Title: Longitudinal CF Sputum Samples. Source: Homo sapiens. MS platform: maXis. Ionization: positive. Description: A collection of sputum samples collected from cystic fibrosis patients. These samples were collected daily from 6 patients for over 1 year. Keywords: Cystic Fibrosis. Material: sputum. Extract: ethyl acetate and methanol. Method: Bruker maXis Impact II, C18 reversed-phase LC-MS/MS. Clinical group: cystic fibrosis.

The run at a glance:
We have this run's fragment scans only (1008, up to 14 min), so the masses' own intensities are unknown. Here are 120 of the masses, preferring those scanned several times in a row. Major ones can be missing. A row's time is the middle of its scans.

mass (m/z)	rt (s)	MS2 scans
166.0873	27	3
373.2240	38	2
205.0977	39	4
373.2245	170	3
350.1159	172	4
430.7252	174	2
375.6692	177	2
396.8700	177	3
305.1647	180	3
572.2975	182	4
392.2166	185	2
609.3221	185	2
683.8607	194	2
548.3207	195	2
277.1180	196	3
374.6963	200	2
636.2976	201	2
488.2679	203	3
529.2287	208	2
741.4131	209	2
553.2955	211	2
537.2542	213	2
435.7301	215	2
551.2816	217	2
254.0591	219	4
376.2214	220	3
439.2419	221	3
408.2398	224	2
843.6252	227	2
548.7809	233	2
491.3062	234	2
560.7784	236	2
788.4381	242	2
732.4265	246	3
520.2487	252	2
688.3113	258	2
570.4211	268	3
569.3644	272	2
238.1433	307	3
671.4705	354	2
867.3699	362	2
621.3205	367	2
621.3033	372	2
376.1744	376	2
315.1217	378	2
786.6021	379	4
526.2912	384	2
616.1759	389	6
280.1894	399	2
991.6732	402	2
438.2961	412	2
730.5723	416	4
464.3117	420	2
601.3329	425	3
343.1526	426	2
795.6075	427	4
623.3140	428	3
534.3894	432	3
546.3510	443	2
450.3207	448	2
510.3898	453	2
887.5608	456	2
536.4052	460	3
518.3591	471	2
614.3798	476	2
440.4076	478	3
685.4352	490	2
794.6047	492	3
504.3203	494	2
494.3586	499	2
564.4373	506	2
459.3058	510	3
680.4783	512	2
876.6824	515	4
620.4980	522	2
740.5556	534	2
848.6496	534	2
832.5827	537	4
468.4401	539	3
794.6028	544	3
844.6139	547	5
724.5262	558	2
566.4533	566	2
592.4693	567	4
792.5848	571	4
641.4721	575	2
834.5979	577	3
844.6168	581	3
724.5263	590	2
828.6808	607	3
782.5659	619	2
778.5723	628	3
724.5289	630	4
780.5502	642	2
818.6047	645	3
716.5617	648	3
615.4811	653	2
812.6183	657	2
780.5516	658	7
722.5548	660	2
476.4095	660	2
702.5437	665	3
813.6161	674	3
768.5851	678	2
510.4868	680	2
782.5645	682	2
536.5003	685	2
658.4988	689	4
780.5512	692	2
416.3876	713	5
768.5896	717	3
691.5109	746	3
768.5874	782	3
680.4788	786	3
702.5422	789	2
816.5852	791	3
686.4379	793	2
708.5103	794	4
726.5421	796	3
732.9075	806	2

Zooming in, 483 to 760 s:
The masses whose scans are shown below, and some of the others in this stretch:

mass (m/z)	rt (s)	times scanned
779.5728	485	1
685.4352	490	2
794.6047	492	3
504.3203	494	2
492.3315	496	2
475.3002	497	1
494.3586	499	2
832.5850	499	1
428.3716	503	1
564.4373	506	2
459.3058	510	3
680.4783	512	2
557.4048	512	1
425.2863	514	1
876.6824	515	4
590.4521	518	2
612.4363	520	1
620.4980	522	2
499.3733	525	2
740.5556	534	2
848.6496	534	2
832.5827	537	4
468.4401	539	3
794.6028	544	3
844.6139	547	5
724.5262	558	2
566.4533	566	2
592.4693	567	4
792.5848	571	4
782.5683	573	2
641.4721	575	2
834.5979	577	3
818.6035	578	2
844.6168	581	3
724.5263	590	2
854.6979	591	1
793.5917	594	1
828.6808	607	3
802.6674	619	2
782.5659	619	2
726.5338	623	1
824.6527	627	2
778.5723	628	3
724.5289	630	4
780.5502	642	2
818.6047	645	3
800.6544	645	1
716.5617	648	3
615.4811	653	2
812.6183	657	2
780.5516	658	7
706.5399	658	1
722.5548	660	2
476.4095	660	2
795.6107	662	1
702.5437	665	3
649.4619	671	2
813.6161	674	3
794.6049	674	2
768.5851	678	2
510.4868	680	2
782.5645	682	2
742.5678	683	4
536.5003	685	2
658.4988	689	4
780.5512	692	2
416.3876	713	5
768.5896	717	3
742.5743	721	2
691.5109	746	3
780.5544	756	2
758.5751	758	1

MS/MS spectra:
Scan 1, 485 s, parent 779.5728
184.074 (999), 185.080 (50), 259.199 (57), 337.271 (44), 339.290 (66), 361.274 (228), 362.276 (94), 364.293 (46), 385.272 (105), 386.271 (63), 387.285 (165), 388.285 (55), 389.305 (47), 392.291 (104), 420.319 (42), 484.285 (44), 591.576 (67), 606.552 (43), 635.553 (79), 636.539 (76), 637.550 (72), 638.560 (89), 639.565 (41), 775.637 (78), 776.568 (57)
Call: Tentative composition C45H81NO7P+. The selected precursor is its M+1 isotope peak. Estimated probability 0.51.

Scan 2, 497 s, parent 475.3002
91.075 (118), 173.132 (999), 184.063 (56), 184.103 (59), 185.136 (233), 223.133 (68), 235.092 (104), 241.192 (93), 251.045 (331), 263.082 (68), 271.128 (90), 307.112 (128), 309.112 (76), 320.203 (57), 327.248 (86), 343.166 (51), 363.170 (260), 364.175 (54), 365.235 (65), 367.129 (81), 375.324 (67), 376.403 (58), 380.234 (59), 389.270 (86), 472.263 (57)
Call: Tentative composition C28H43O6+. A better scan would help confirm this. Estimated probability 0.69.
Ranked candidates for C28H42O6 [M+H]+: C=C1CC23CC1CCC2C1(C)CCC(OC(=O)CC)C(C)(COC(C)=O)C1CC3OC(=O)CC, p=0.19 | none of these, p=0.81

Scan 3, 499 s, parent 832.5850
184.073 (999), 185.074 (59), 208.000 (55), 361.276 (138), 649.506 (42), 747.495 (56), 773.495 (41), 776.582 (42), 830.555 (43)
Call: [M+H]+ of PC 40:7, C48H82NO8P (rule-based lipid annotation).

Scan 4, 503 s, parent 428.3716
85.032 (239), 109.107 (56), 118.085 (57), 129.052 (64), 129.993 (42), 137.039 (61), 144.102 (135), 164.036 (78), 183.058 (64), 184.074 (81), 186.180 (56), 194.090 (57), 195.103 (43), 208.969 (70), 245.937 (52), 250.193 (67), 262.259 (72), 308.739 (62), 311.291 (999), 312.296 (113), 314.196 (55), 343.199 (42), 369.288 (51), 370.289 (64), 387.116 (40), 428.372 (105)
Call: Tentative composition C25H50NO4+. Estimated probability 0.59.

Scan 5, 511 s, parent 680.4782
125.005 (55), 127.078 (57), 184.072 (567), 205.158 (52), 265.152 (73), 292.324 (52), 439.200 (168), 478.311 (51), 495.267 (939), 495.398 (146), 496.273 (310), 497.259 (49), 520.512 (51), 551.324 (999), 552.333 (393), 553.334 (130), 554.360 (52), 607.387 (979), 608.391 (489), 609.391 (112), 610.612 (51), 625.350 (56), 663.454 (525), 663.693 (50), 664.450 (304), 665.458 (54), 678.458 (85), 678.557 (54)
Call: Composition C42H67NO4P+; not identified further. Estimated probability 0.91.

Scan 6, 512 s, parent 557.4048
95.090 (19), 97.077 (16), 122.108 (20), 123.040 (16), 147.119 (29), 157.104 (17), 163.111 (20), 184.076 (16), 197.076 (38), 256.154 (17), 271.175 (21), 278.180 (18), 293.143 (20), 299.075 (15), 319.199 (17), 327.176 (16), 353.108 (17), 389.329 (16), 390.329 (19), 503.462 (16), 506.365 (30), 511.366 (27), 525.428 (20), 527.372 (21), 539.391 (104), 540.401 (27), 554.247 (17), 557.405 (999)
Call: Neutral losses: H2O to 539.391, C2H6O to 511.366. By mass alone: 97.077 C5H9N2+.

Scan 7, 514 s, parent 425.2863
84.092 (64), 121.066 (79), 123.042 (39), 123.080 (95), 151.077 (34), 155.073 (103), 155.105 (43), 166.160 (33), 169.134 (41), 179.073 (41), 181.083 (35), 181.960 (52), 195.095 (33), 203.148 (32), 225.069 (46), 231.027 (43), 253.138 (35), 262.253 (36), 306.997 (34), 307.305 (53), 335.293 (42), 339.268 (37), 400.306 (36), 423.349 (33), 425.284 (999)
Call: Tentative composition C22H42NaO6+. This ion alone may not settle the call.

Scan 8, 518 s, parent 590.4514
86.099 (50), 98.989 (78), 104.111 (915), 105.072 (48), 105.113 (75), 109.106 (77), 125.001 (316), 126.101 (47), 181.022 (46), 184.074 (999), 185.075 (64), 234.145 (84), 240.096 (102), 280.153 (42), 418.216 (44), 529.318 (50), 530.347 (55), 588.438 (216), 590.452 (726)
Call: Tentatively the lipid LPC O-24:2 (C32H64NO6P, [M+H]+). Estimated probability 0.51.

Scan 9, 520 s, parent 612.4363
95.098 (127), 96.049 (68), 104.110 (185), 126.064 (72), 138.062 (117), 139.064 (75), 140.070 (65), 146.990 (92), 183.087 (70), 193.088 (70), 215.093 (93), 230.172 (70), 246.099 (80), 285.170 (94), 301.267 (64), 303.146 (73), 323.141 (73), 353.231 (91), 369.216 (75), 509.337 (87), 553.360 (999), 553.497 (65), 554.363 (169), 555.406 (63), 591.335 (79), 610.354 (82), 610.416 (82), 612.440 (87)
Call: Appears at about the same time as scan 8, and the two masses fit one molecule, C32H64NO6P, as [M+H]+ there and [M+Na]+ here. Tentatively the lipid LPC O-24:2 (C32H64NO6P, [M+Na]+). This ion alone may not settle the call. Estimated probability 0.86.

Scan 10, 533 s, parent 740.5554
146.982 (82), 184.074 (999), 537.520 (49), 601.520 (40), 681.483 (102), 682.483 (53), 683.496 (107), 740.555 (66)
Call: Composition C40H80NNaO7P+; not identified further. Estimated probability 0.93. Class: Glycerophospholipids.

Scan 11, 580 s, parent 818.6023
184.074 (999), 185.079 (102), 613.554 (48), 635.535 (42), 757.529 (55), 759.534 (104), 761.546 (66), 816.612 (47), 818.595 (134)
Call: C48H85NO7P+; most likely C48H84NO7P as [M+H]+. No structure assigned. Estimated probability 0.82.

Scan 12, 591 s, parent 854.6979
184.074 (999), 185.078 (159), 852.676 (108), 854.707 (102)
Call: C50H97NO7P+; most likely C50H96NO7P as [M+H]+. No structure assigned. Estimated probability 0.79.

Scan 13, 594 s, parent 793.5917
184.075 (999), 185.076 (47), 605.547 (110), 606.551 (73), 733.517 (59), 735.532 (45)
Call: Tentative composition C46H83NO7P+. The selected precursor is its M+1 isotope peak. Estimated probability 0.57.

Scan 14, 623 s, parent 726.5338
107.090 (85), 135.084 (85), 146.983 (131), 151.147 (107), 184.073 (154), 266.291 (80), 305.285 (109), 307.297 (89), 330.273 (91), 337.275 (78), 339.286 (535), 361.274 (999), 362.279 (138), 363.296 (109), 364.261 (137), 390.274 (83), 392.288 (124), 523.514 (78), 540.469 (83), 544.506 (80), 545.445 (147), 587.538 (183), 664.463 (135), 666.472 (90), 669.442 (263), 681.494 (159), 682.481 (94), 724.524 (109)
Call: Tentative composition C41H77NO7P+. Estimated probability 0.87. Class: Glycerophospholipids. A better scan would help confirm this.

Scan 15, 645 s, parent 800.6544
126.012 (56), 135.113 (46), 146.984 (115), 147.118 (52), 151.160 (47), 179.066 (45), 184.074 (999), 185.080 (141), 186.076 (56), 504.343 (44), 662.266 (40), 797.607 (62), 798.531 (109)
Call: C46H91NO7P+; most likely C46H90NO7P as [M+H]+. No structure assigned. Estimated probability 0.87.

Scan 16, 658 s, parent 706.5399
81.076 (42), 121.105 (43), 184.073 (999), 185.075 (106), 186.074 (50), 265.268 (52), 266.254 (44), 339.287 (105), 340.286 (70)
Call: Fragments are those of a phosphatidylcholine. Mass fits PC 30:0, C38H76NO8P, as [M+H]+.

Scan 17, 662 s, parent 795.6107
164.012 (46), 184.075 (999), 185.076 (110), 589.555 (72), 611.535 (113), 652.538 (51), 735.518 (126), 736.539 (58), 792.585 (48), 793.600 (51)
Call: Probably PC O-38:5, C46H84NO7P, as [M+H]+. The selected precursor is its M+1 isotope peak. Estimated probability 0.87.

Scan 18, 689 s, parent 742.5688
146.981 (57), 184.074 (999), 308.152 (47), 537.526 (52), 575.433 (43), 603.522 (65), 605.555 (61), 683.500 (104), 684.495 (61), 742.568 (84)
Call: Tentatively the lipid PC O-34:3 (C42H80NO7P, [M+H]+). Estimated probability 0.58.

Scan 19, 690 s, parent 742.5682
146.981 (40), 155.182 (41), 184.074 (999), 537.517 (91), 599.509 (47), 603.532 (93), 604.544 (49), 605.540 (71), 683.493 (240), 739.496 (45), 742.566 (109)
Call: Probably PC O-34:3, C42H80NO7P, as [M+H]+. Estimated probability 0.75.

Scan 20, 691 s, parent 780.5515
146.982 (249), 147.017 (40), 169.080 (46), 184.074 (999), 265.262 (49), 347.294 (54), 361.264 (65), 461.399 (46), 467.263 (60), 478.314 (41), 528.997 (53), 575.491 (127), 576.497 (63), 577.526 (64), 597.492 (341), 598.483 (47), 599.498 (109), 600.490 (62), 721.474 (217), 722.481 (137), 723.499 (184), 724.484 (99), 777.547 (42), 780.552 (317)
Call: C44H79NO8P+; most likely C44H78NO8P as [M+H]+. No structure assigned. Estimated probability 0.82.

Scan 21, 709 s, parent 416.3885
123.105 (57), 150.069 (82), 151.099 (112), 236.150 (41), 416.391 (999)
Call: Tentative composition C28H50NO+. A better scan would help confirm this. Estimated probability 0.78.
Ranked candidates for C28H49NO [M+H]+: Cc1c(N)cc2c(c1C)OC(C)(CCCC(C)CCCC(C)CCCC(C)C)CC2, p=0.08 | Cc1cc2c(c(C)c1O)CCC(C)(CCCC(C)CCCC(C)CCCC(C)C)N2, p=0.07 | none of these, p=0.85

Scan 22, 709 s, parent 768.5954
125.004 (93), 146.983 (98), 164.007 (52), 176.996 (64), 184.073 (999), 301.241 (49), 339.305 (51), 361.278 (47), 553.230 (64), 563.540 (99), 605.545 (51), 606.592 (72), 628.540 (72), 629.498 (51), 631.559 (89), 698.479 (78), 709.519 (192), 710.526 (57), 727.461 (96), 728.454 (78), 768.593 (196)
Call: Tentatively the lipid PC O-36:4 (C44H82NO7P, [M+H]+). A better scan would help confirm this. Estimated probability 0.51.

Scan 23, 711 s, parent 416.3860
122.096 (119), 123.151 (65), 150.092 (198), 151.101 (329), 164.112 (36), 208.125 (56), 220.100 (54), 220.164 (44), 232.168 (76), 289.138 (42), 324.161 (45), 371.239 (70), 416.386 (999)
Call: Tentative composition C28H50NO+. Estimated probability 0.67. Class: Prenol lipids.
Ranked candidates for C28H49NO [M+H]+: Cc1c(N)cc2c(c1C)OC(C)(CCCC(C)CCCC(C)CCCC(C)C)CC2, p=0.11 | Cc1cc(N)c(C)c2c1OC(C)(CCCC(C)CCCC(C)CCCC(C)C)CC2, p=0.07 | Cc1cc2c(c(C)c1O)CCC(C)(CCCC(C)CCCC(C)CCCC(C)C)N2, p=0.04 | Cc1nc(C)c2c(c1C)OC(C)(CCCC(C)CCCC(C)CCCC(C)C)CC2 (in silico), p=0.03 | none of these, p=0.75

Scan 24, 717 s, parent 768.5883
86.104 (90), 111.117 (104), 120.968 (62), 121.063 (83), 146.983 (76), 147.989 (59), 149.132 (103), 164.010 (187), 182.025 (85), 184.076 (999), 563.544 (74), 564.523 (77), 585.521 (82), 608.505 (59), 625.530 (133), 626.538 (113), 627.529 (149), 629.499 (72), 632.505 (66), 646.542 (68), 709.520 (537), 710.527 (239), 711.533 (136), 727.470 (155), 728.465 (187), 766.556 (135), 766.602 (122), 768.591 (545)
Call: Tentative composition C44H83NO7P+. Estimated probability 0.75.

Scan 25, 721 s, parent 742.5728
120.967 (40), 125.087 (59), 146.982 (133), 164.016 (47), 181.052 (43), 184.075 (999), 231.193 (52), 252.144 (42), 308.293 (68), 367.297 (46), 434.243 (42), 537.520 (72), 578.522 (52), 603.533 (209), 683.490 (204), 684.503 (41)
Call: Probably PC O-34:3, C42H80NO7P, as [M+H]+. Estimated probability 0.73.

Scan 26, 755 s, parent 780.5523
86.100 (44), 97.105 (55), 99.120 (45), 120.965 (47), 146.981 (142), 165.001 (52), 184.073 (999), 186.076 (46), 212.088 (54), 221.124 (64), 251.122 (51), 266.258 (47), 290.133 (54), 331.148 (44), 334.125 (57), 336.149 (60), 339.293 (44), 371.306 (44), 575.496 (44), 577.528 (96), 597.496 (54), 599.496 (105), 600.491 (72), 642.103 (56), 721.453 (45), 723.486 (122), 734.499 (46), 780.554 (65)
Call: Composition C42H80NNaO8P+; not identified further. This ion alone may not settle the call. Estimated probability 0.94.

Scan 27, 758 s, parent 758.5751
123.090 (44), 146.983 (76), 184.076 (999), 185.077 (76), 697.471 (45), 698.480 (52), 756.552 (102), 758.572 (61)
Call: [M+H]+ of PC 34:2, C42H80NO8P. Estimated probability 0.90.

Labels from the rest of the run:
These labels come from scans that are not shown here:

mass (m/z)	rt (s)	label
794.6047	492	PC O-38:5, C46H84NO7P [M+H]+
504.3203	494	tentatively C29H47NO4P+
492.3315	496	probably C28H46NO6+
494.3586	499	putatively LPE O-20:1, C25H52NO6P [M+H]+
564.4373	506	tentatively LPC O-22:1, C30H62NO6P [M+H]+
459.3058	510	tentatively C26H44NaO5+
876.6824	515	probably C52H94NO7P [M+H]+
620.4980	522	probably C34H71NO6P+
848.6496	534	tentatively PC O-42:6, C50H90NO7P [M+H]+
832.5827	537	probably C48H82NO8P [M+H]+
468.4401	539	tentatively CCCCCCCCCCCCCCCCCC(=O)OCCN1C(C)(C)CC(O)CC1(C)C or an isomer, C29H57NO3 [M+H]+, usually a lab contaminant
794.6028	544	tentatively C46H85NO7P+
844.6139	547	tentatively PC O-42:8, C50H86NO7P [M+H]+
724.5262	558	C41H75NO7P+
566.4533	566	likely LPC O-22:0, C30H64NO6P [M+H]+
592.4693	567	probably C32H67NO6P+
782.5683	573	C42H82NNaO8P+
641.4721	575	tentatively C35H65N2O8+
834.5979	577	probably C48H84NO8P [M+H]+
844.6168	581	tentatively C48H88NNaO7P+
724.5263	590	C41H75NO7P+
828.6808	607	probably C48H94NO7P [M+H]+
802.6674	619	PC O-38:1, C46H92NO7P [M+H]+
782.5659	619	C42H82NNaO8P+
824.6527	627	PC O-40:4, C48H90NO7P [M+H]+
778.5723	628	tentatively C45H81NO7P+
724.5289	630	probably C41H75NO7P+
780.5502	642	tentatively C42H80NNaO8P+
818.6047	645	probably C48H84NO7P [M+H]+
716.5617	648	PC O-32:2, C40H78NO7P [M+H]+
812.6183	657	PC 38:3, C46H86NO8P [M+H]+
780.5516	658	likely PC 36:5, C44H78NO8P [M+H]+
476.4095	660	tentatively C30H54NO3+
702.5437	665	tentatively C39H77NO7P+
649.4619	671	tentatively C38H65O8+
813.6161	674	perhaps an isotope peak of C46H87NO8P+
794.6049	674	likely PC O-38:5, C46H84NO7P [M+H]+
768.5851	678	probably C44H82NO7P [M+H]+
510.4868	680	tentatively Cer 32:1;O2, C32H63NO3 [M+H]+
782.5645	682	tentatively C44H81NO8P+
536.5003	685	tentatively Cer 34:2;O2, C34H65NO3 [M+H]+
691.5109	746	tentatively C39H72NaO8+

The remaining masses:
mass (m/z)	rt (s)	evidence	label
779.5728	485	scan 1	perhaps an isotope peak of C45H81NO7P+
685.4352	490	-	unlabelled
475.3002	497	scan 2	tentatively C28H43O6+
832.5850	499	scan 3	PC 40:7, C48H82NO8P [M+H]+
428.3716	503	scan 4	tentatively C25H50NO4+
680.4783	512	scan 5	C42H67NO4P+
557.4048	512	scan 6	unlabelled
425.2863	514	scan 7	tentatively C22H42NaO6+
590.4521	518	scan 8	tentatively LPC O-24:2, C32H64NO6P [M+H]+
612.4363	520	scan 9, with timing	probably [M+Na]+ of the molecule that gives 590.4521 (tentatively LPC O-24:2)
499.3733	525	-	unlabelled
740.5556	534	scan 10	C40H80NNaO7P+
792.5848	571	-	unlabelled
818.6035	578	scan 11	probably C48H84NO7P [M+H]+
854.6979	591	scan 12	probably C50H96NO7P [M+H]+
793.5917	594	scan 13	perhaps an isotope peak of C46H83NO7P+
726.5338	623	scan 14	tentatively C41H77NO7P+
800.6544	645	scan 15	probably C46H90NO7P [M+H]+
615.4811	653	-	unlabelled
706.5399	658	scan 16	PC 30:0, C38H76NO8P [M+H]+
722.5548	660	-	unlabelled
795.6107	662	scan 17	perhaps an isotope peak of C46H85NO7P+
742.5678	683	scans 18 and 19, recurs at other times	likely PC O-34:3, C42H80NO7P [M+H]+ (perhaps background, or a peak's tail)
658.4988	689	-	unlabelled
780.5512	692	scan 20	probably C44H78NO8P [M+H]+
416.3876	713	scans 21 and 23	tentatively C28H50NO+
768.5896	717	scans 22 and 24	tentatively PC O-36:4, C44H82NO7P [M+H]+
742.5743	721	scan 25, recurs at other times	likely PC O-34:3, C42H80NO7P [M+H]+ (perhaps background, or a peak's tail)
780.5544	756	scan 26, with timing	probably [M+Na]+ of the molecule that gives 758.5751 (PC 34:2)
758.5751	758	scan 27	PC 34:2, C42H80NO8P [M+H]+

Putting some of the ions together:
- At 518 s, 2 masses probably come from one molecule, tentatively LPC O-24:2 (C32H64NO6P): 590.4521 [M+H]+ and 612.4363 [M+Na]+.
- At 758 s, 2 masses probably come from one molecule, PC 34:2 (C42H80NO8P): 758.5751 [M+H]+ and 780.5544 [M+Na]+.